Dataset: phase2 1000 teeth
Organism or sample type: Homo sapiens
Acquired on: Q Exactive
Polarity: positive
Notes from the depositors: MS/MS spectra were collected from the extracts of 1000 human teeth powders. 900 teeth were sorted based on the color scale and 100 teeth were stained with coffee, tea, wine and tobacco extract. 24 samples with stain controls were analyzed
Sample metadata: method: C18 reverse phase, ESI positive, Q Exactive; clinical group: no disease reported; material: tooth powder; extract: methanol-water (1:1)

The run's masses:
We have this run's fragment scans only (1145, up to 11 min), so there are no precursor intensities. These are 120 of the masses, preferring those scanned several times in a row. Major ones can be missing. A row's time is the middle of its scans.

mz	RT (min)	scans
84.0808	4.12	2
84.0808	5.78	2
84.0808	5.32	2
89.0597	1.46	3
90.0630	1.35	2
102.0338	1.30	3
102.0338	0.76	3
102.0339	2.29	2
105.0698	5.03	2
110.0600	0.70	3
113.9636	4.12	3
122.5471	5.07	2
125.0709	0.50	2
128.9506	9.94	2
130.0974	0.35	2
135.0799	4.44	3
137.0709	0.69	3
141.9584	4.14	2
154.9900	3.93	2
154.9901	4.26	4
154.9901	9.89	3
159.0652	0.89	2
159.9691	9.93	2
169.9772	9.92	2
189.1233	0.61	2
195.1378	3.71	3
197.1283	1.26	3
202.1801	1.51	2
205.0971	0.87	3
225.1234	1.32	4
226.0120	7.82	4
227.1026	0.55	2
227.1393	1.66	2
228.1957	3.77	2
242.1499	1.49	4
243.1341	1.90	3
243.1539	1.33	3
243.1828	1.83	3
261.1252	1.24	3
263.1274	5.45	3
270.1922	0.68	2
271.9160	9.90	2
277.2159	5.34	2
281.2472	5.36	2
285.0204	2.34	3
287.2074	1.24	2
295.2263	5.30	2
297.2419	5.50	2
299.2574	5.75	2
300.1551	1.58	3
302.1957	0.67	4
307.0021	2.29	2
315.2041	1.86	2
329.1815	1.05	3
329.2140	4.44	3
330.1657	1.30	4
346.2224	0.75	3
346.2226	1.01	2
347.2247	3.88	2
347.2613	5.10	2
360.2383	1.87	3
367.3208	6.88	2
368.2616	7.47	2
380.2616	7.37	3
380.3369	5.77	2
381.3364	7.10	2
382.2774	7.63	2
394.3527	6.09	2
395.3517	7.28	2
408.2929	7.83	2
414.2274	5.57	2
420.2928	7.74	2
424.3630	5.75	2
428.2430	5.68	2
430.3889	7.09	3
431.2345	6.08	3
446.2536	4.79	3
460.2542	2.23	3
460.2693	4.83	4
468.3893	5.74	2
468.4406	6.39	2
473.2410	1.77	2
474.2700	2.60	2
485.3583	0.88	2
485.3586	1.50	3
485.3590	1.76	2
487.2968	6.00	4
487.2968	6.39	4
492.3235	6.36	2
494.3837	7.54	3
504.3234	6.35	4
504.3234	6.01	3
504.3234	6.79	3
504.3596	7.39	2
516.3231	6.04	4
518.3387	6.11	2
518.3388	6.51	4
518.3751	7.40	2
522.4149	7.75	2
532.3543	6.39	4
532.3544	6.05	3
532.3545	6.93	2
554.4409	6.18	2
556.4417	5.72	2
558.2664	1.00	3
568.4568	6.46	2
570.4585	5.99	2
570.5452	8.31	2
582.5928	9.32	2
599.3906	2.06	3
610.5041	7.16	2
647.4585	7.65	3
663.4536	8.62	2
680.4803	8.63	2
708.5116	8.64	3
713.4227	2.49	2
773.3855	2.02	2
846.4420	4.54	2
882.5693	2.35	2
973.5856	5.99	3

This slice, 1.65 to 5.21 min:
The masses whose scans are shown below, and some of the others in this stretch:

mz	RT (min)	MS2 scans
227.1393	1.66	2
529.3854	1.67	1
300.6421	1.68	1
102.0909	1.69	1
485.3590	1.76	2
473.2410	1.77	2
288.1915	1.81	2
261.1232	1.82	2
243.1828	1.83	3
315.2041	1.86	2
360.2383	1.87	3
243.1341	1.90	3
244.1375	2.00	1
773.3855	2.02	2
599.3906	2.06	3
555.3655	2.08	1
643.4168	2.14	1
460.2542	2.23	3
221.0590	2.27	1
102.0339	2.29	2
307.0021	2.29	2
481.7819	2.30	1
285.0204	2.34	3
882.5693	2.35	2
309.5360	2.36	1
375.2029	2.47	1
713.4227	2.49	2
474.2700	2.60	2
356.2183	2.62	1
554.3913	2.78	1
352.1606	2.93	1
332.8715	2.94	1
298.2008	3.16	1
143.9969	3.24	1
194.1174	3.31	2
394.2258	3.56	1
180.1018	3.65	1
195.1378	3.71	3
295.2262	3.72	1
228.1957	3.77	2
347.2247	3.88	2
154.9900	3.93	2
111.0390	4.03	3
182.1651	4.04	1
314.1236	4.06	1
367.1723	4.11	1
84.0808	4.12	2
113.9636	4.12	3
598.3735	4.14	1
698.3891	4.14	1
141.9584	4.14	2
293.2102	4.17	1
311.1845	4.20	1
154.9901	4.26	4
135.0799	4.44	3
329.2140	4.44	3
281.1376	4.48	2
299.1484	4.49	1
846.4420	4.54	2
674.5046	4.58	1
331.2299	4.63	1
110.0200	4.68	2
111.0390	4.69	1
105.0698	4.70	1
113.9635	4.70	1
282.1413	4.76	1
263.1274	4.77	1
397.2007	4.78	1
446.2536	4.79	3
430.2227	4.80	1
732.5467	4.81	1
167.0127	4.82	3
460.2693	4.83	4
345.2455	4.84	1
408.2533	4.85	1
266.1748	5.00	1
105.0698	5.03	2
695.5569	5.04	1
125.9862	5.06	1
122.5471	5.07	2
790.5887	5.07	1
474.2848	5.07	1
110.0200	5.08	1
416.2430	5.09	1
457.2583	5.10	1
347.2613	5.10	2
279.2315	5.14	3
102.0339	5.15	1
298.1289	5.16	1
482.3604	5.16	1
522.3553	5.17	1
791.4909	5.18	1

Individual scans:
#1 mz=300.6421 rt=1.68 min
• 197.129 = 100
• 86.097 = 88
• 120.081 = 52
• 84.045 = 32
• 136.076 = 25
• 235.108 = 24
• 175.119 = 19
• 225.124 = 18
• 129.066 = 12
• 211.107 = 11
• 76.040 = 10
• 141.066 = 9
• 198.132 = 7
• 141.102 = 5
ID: Fragments with one fitting formula: 86.097 C5H12N+, 84.045 C4H6NO+, 76.040 C2H6NO2+.

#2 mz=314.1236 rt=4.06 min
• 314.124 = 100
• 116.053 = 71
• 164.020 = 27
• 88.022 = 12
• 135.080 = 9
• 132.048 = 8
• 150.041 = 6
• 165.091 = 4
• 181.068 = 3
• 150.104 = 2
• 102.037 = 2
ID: Ranked ion formulas (unconfirmed): C15H24NO2S2+, score 0.81. The first would be C15H23NO2S2 as [M+H]+. Assuming C15H24NO2S2+: fragments: 181.068 C10H13OS+, 165.091 C10H13O2+, 164.020 C5H10NOS2+, 150.041 C5H12NS2+, 135.080 C9H11O+, 132.048 C5H10NOS+, 116.053 C5H10NS+, 88.022 C3H6NS+.

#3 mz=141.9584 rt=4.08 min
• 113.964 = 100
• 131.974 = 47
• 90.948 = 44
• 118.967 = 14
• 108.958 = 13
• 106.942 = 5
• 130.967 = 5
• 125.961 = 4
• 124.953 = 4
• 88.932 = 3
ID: Likely inorganic or metal-containing ion. Estimated probability 0.80.

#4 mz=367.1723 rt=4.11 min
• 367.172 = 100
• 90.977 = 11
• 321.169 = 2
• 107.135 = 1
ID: Best ion formula, uncertain: C17H28NaO7+. This ion alone may not settle the call.

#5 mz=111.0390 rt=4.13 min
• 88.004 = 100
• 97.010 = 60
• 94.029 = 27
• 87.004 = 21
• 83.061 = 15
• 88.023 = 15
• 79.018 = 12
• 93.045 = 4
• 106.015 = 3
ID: Unknown.

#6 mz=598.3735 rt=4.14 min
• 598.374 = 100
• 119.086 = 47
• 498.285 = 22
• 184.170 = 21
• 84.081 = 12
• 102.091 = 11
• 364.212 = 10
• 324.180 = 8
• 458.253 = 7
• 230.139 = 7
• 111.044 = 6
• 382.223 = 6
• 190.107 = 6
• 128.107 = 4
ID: Ranked ion formulas (unconfirmed): C35H52NO7+, score 0.79. Assuming C35H52NO7+: peaks explained: 498.285 C29H40NO6+, 458.253 C26H36NO6+, 382.223 C20H32NO6+, 364.212 C20H30NO5+, 324.180 C17H26NO5+, 230.139 C11H20NO4+, 190.107 C8H16NO4+, 184.170 C11H22NO+, 119.086 C9H11+, 111.044 C6H7O2+.

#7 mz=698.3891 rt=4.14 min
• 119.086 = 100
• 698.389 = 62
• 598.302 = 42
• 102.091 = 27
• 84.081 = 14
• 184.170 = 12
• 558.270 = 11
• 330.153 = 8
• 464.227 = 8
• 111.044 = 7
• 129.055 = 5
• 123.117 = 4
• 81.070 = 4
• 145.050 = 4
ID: Ranked ion formulas (unconfirmed): C39H56NO10+, score 0.58. Assuming C39H56NO10+: fragments: 598.302 C33H44NO9+, 558.270 C30H40NO9+, 464.227 C24H34NO8+, 330.153 C15H24NO7+, 184.170 C11H22NO+, 129.055 C6H9O3+, 123.117 C9H15+, 119.086 C9H11+, 111.044 C6H7O2+, 102.091 C5H12NO+, 84.081 C5H10N+.

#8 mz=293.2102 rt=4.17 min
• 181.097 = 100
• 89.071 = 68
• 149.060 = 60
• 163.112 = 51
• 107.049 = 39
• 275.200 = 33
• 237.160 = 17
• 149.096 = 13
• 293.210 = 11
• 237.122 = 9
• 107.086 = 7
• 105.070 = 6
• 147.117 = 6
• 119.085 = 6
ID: Ion formula C18H29O3+; adduct and structure open. A better scan would help confirm this. Estimated probability 0.92.
Peak formulas, by exact mass:
- 293.210 = precursor
- 275.200 = C18H27O2+ (loss of H2O)
- 163.112 = C11H15O+
- 149.096 = C10H13O+
- 149.060 = C9H9O2+
- 147.117 = C11H15+
- 119.085 = C9H11+
- 107.086 = C8H11+
- 107.049 = C7H7O+
- 105.070 = C8H9+

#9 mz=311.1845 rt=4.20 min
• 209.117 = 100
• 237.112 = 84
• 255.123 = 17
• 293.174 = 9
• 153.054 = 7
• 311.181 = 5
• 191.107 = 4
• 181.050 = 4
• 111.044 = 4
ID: Likely formula C17H26O5 ([M+H]+, ion C17H27O5+). Estimated probability 0.83.
Peak formulas, by exact mass:
- 293.174 = C17H25O4+ (loss of H2O)
- 255.123 = C13H19O5+ (loss of C4H8)
- 237.112 = C13H17O4+ (loss of C4H10O)
- 209.117 = C12H17O3+
- 191.107 = C12H15O2+
- 153.054 = C8H9O3+

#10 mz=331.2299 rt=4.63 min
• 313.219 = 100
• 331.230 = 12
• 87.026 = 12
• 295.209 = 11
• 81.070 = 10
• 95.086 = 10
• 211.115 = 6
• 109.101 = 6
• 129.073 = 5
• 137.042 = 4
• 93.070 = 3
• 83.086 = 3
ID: Likely formula C18H34O3S ([M+H]+, ion C18H35O3S+). Estimated probability 0.81.
Chance of each structure for C18H34O3S [M+H]+:
- 0.07 O=C(O)CCCCCCCC1CCC(CCCCCCO)S1 (in silico)
- 0.04 8-[3-[(2R)-2-hydroxyoctyl]thiiran-2-yl]octanoic acid, CCCCCCC(O)CC1SC1CCCCCCCC(=O)O
- 0.89 something else
Peak formulas, by exact mass:
- 331.230 = precursor
- 313.219 = C18H33O2S+ (loss of H2O)
- 295.209 = C18H31OS+ (loss of 2 H2O)
- 129.073 = C7H13S+
- 109.101 = C8H13+
- 95.086 = C7H11+
- 87.026 = C4H7S+
- 81.070 = C6H9+

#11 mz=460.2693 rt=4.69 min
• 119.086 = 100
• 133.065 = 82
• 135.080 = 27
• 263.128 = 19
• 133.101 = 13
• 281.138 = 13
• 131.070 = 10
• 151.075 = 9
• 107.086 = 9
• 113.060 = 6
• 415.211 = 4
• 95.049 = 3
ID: Best ion formula, uncertain: C26H38NO6+. Estimated probability 0.84.
Peak formulas, by exact mass:
- 281.138 = C15H21O5+
- 263.128 = C15H19O4+
- 151.075 = C9H11O2+
- 135.080 = C9H11O+
- 133.101 = C10H13+
- 133.065 = C9H9O+
- 131.070 = C6H11O3+
- 119.086 = C9H11+
- 113.060 = C6H9O2+
- 107.086 = C8H11+

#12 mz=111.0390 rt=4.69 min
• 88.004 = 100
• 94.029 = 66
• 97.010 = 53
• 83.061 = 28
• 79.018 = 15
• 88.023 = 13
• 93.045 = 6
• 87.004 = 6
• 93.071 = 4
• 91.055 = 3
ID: Unknown.

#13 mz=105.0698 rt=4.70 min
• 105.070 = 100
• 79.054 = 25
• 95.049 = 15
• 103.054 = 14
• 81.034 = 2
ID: Ion formula C8H9+; adduct and structure open.

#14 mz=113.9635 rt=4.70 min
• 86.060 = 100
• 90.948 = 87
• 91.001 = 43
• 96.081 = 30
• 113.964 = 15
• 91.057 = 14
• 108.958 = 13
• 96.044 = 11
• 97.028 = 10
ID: Unassigned.

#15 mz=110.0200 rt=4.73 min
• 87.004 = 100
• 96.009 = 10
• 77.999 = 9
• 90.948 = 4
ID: Likely inorganic or metal-containing ion. A better scan would help confirm this. Estimated probability 0.90.

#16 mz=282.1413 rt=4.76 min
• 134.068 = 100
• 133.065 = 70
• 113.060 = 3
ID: Best ion formula, uncertain: C15H21O5+. The selected precursor is its M+1 isotope peak.

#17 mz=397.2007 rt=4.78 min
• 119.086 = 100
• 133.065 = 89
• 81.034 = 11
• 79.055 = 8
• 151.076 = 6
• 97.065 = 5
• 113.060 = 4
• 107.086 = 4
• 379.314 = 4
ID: Ion formula C24H29O5+; adduct and structure open. A better scan would help confirm this. Estimated probability 0.91.
Peak formulas, by exact mass:
- 151.076 = C9H11O2+
- 133.065 = C9H9O+
- 119.086 = C9H11+
- 113.060 = C6H9O2+
- 107.086 = C8H11+
- 97.065 = C6H9O+
- 81.034 = C5H5O+
- 79.055 = C6H7+

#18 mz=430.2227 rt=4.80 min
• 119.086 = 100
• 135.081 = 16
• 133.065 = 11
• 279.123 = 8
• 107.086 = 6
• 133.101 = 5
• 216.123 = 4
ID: Likely formula C24H28O6 ([M+NH4]+, ion C24H32NO6+). Estimated probability 0.83.
Peak formulas, by exact mass:
- 279.123 = C15H19O5+
- 135.081 = C9H11O+
- 133.101 = C10H13+
- 133.065 = C9H9O+
- 119.086 = C9H11+
- 107.086 = C8H11+

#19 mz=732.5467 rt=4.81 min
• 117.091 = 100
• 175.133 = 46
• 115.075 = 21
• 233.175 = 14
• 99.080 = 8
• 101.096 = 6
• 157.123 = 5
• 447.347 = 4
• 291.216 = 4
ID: [M+NH4]+ of C36H74O13, probably PPG (12), CC(O)COC(C)COC(C)COC(C)COC(C)COC(C)COC(C)COC(C)COC(C)COC(C)COC(C)COC(C)CO. Estimated probability 0.89.
Chance of each structure for C36H74O13 [M+NH4]+:
- 0.89 PPG (12), CC(O)COC(C)COC(C)COC(C)COC(C)COC(C)COC(C)COC(C)COC(C)COC(C)COC(C)COC(C)CO
- 0.11 something else
Peak formulas, by exact mass:
- 233.175 = C12H25O4+
- 175.133 = C9H19O3+
- 157.123 = C9H17O2+
- 117.091 = C6H13O2+
- 115.075 = C6H11O2+
- 101.096 = C6H13O+
- 99.080 = C6H11O+

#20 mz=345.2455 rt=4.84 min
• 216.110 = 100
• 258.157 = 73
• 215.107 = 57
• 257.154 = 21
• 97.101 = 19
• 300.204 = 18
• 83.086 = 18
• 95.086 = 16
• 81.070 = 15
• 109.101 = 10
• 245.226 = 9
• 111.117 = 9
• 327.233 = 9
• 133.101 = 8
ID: Fragments with one fitting formula: 133.101 C10H13+, 111.117 C8H15+, 109.101 C8H13+, 97.101 C7H13+, 95.086 C7H11+, 83.086 C6H11+, 81.070 C6H9+.

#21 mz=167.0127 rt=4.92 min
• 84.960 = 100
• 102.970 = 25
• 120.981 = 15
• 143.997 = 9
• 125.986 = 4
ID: Likely inorganic or metal-containing ion. Estimated probability 0.80.

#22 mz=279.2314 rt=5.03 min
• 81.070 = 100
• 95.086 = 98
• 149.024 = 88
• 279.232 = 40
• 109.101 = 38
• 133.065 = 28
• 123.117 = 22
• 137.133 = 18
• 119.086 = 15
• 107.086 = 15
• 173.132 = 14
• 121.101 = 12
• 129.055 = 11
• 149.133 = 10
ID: Ion formula C18H31O2+; adduct and structure open. Estimated probability 1.00.
Peak formulas, by exact mass:
- 279.232 = precursor
- 149.133 = C11H17+
- 137.133 = C10H17+
- 133.065 = C9H9O+
- 123.117 = C9H15+
- 121.101 = C9H13+
- 119.086 = C9H11+
- 109.101 = C8H13+
- 107.086 = C8H11+
- 95.086 = C7H11+
- 81.070 = C6H9+

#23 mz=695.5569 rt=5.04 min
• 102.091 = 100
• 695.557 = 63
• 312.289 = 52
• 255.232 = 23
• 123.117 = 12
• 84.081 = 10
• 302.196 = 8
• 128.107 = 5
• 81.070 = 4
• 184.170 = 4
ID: Ranked ion formulas (unconfirmed): C40H75N2O7+, score 0.57. Assuming C40H75N2O7+: assigned ions: 312.289 C19H38NO2+, 302.196 C15H28NO5+, 255.232 C16H31O2+, 184.170 C11H22NO+, 128.107 C7H14NO+, 123.117 C9H15+, 102.091 C5H12NO+, 84.081 C5H10N+, 81.070 C6H9+.

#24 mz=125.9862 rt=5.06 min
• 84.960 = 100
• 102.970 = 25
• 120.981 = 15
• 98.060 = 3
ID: Reads as calcium adduct ion (CaC3H4NO2+). Estimated probability 0.65.

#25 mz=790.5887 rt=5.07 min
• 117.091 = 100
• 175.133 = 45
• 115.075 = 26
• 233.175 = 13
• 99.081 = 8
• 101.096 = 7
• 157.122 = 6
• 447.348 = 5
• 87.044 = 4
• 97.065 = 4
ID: [M+NH4]+ of C39H80O14, probably CC(O)COC(C)COC(C)COC(C)COC(C)COC(C)COC(C)COC(C)COC(C)COC(C)COC(C)COC(C)COC(C)CO. Estimated probability 0.76.
Chance of each structure for C39H80O14 [M+NH4]+:
- 0.76 CC(O)COC(C)COC(C)COC(C)COC(C)COC(C)COC(C)COC(C)COC(C)COC(C)COC(C)COC(C)COC(C)CO
- 0.24 something else
Peak formulas, by exact mass:
- 233.175 = C12H25O4+
- 175.133 = C9H19O3+
- 157.122 = C9H17O2+
- 117.091 = C6H13O2+
- 115.075 = C6H11O2+
- 101.096 = C6H13O+
- 99.081 = C6H11O+

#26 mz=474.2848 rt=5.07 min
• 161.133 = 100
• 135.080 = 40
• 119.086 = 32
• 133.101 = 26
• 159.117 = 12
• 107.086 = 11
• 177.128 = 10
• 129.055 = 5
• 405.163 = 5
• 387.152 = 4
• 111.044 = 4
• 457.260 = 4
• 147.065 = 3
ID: Likely formula C27H36O6 ([M+NH4]+, ion C27H40NO6+). Estimated probability 0.82.
Peak formulas, by exact mass:
- 177.128 = C12H17O+
- 161.133 = C12H17+
- 159.117 = C12H15+
- 135.080 = C9H11O+
- 133.101 = C10H13+
- 129.055 = C6H9O3+
- 119.086 = C9H11+
- 107.086 = C8H11+

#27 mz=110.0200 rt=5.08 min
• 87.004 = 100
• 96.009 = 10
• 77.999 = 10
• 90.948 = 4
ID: Likely inorganic or metal-containing ion. A better scan would help confirm this. Estimated probability 0.90.

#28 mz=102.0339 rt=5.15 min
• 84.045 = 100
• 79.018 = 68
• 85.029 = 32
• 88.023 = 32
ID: No annotation.

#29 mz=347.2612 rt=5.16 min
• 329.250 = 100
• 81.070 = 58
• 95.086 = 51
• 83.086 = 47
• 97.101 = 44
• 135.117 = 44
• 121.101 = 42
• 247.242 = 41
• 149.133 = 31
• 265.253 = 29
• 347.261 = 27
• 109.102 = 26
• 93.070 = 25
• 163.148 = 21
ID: Best ion formula, uncertain: C19H39O3S+. Estimated probability 0.57.
Peak formulas, by exact mass:
- 347.261 = precursor
- 329.250 = C19H37O2S+ (loss of H2O)
- 265.253 = C18H33O+
- 247.242 = C18H31+
- 163.148 = C12H19+
- 149.133 = C11H17+
- 135.117 = C10H15+
- 121.101 = C9H13+
- 109.102 = C8H13+
- 97.101 = C7H13+
- 95.086 = C7H11+
- 93.070 = C7H9+
- 83.086 = C6H11+
- 81.070 = C6H9+

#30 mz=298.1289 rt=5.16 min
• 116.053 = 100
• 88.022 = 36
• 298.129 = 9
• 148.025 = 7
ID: Best ion formula, uncertain: C15H24NOS2+. Estimated probability 0.51.
Peak formulas, by exact mass:
- 298.129 = precursor
- 148.025 = C5H10NS2+
- 116.053 = C5H10NS+
- 88.022 = C3H6NS+

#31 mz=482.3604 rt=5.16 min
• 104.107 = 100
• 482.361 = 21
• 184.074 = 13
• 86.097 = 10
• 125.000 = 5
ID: Likely the lipid LPC O-16:0 (C24H52NO6P, [M+H]+). Estimated probability 0.84.
Peak formulas, by exact mass:
- 482.361 = precursor
- 184.074 = C5H15NO4P+
- 125.000 = C2H6O4P+
- 104.107 = C5H14NO+
- 86.097 = C5H12N+

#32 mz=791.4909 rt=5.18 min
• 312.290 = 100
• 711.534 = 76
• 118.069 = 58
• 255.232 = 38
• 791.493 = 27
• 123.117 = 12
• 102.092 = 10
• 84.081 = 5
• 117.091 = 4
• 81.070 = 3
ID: Losses from the precursor: SO3 to 711.534. Fragments with one fitting formula: 123.117 C9H15+, 102.092 C5H12NO+, 84.081 C5H10N+.

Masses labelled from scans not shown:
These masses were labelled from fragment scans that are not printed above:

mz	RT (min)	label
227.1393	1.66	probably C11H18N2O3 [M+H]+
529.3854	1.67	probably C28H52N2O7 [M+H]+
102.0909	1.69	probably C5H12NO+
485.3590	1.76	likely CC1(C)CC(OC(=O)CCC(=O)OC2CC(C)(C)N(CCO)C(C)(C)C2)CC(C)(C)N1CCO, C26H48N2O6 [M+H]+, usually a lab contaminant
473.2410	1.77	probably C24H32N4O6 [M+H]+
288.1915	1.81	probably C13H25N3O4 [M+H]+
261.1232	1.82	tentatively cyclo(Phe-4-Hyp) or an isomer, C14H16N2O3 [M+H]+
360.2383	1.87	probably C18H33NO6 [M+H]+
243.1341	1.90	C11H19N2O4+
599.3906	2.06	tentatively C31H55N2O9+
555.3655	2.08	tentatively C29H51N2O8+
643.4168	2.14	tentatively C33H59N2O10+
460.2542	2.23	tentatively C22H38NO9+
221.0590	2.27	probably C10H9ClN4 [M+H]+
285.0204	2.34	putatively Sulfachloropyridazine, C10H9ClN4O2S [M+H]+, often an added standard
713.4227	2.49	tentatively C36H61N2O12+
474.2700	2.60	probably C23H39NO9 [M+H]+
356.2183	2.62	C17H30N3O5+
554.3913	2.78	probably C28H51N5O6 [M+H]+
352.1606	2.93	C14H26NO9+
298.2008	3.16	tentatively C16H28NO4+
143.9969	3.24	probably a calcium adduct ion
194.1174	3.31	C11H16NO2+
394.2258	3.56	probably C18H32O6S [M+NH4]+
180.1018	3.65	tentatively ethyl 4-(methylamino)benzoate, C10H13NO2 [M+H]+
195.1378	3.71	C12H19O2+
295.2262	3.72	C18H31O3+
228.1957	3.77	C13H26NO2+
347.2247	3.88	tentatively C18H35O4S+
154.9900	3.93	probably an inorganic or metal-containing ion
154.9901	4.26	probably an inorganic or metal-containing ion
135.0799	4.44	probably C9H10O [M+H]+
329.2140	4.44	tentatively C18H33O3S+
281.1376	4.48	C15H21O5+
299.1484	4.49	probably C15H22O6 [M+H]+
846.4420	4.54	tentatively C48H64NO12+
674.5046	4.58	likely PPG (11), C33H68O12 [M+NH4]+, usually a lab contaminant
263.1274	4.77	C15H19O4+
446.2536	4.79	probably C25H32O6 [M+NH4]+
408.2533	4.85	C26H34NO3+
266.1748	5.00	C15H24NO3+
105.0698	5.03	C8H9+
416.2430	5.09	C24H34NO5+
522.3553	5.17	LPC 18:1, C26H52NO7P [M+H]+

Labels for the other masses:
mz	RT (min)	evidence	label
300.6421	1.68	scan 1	unassigned
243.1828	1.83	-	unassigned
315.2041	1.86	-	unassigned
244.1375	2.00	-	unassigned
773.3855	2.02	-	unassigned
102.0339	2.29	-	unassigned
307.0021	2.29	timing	probably [M+Na]+ of the molecule that gives 285.0204 (putatively Sulfachloropyridazine), often an added standard
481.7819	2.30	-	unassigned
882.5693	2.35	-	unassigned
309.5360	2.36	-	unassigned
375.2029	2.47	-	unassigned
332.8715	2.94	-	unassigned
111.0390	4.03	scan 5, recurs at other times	unassigned (perhaps background, or a peak's tail)
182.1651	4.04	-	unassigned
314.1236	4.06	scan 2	unassigned
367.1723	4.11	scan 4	tentatively C17H28NaO7+
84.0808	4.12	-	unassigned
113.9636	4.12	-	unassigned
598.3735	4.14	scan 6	unassigned
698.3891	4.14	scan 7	unassigned
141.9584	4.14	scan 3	probably an inorganic or metal-containing ion
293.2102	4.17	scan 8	probably C18H29O3+
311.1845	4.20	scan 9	probably C17H26O5 [M+H]+
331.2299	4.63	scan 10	probably C18H34O3S [M+H]+
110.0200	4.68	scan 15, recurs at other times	probably an inorganic or metal-containing ion (perhaps background, or a peak's tail)
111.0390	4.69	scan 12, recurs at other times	unassigned (perhaps background, or a peak's tail)
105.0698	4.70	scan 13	probably C8H9+
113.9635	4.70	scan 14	unassigned
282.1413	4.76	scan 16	perhaps an isotope peak of C15H21O5+
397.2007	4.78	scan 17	probably C24H29O5+
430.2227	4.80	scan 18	probably C24H28O6 [M+NH4]+
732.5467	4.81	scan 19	likely PPG (12), C36H74O13 [M+NH4]+, usually a lab contaminant
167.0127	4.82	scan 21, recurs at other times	probably an inorganic or metal-containing ion (perhaps background, or a peak's tail)
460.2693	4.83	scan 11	tentatively C26H38NO6+
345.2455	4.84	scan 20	unassigned
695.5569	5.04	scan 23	unassigned
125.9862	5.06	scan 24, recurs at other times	probably a calcium adduct ion (perhaps background, or a peak's tail)
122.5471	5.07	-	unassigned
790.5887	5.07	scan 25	likely CC(O)COC(C)COC(C)COC(C)COC(C)COC(C)COC(C)COC(C)COC(C)COC(C)COC(C)COC(C)COC(C)CO, C39H80O14 [M+NH4]+, usually a lab contaminant
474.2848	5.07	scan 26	probably C27H36O6 [M+NH4]+
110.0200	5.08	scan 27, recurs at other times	probably an inorganic or metal-containing ion (perhaps background, or a peak's tail)
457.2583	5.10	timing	probably [M+H]+ of the molecule that gives 474.2848 (C27H36O6)
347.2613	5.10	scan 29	tentatively C19H39O3S+
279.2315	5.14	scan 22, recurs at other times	C18H31O2+ (perhaps background, or a peak's tail)
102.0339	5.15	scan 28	unassigned
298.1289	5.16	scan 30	tentatively C15H24NOS2+
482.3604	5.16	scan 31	likely LPC O-16:0, C24H52NO6P [M+H]+
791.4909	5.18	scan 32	unassigned

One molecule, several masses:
- At 2.34 min, 2 masses probably come from one molecule, putatively Sulfachloropyridazine (C10H9ClN4O2S), often an added standard: 285.0204 [M+H]+ and 307.0021 [M+Na]+.
- At 5.07 min, 2 masses probably come from one molecule, C27H36O6: 474.2848 [M+NH4]+ and 457.2583 [M+H]+.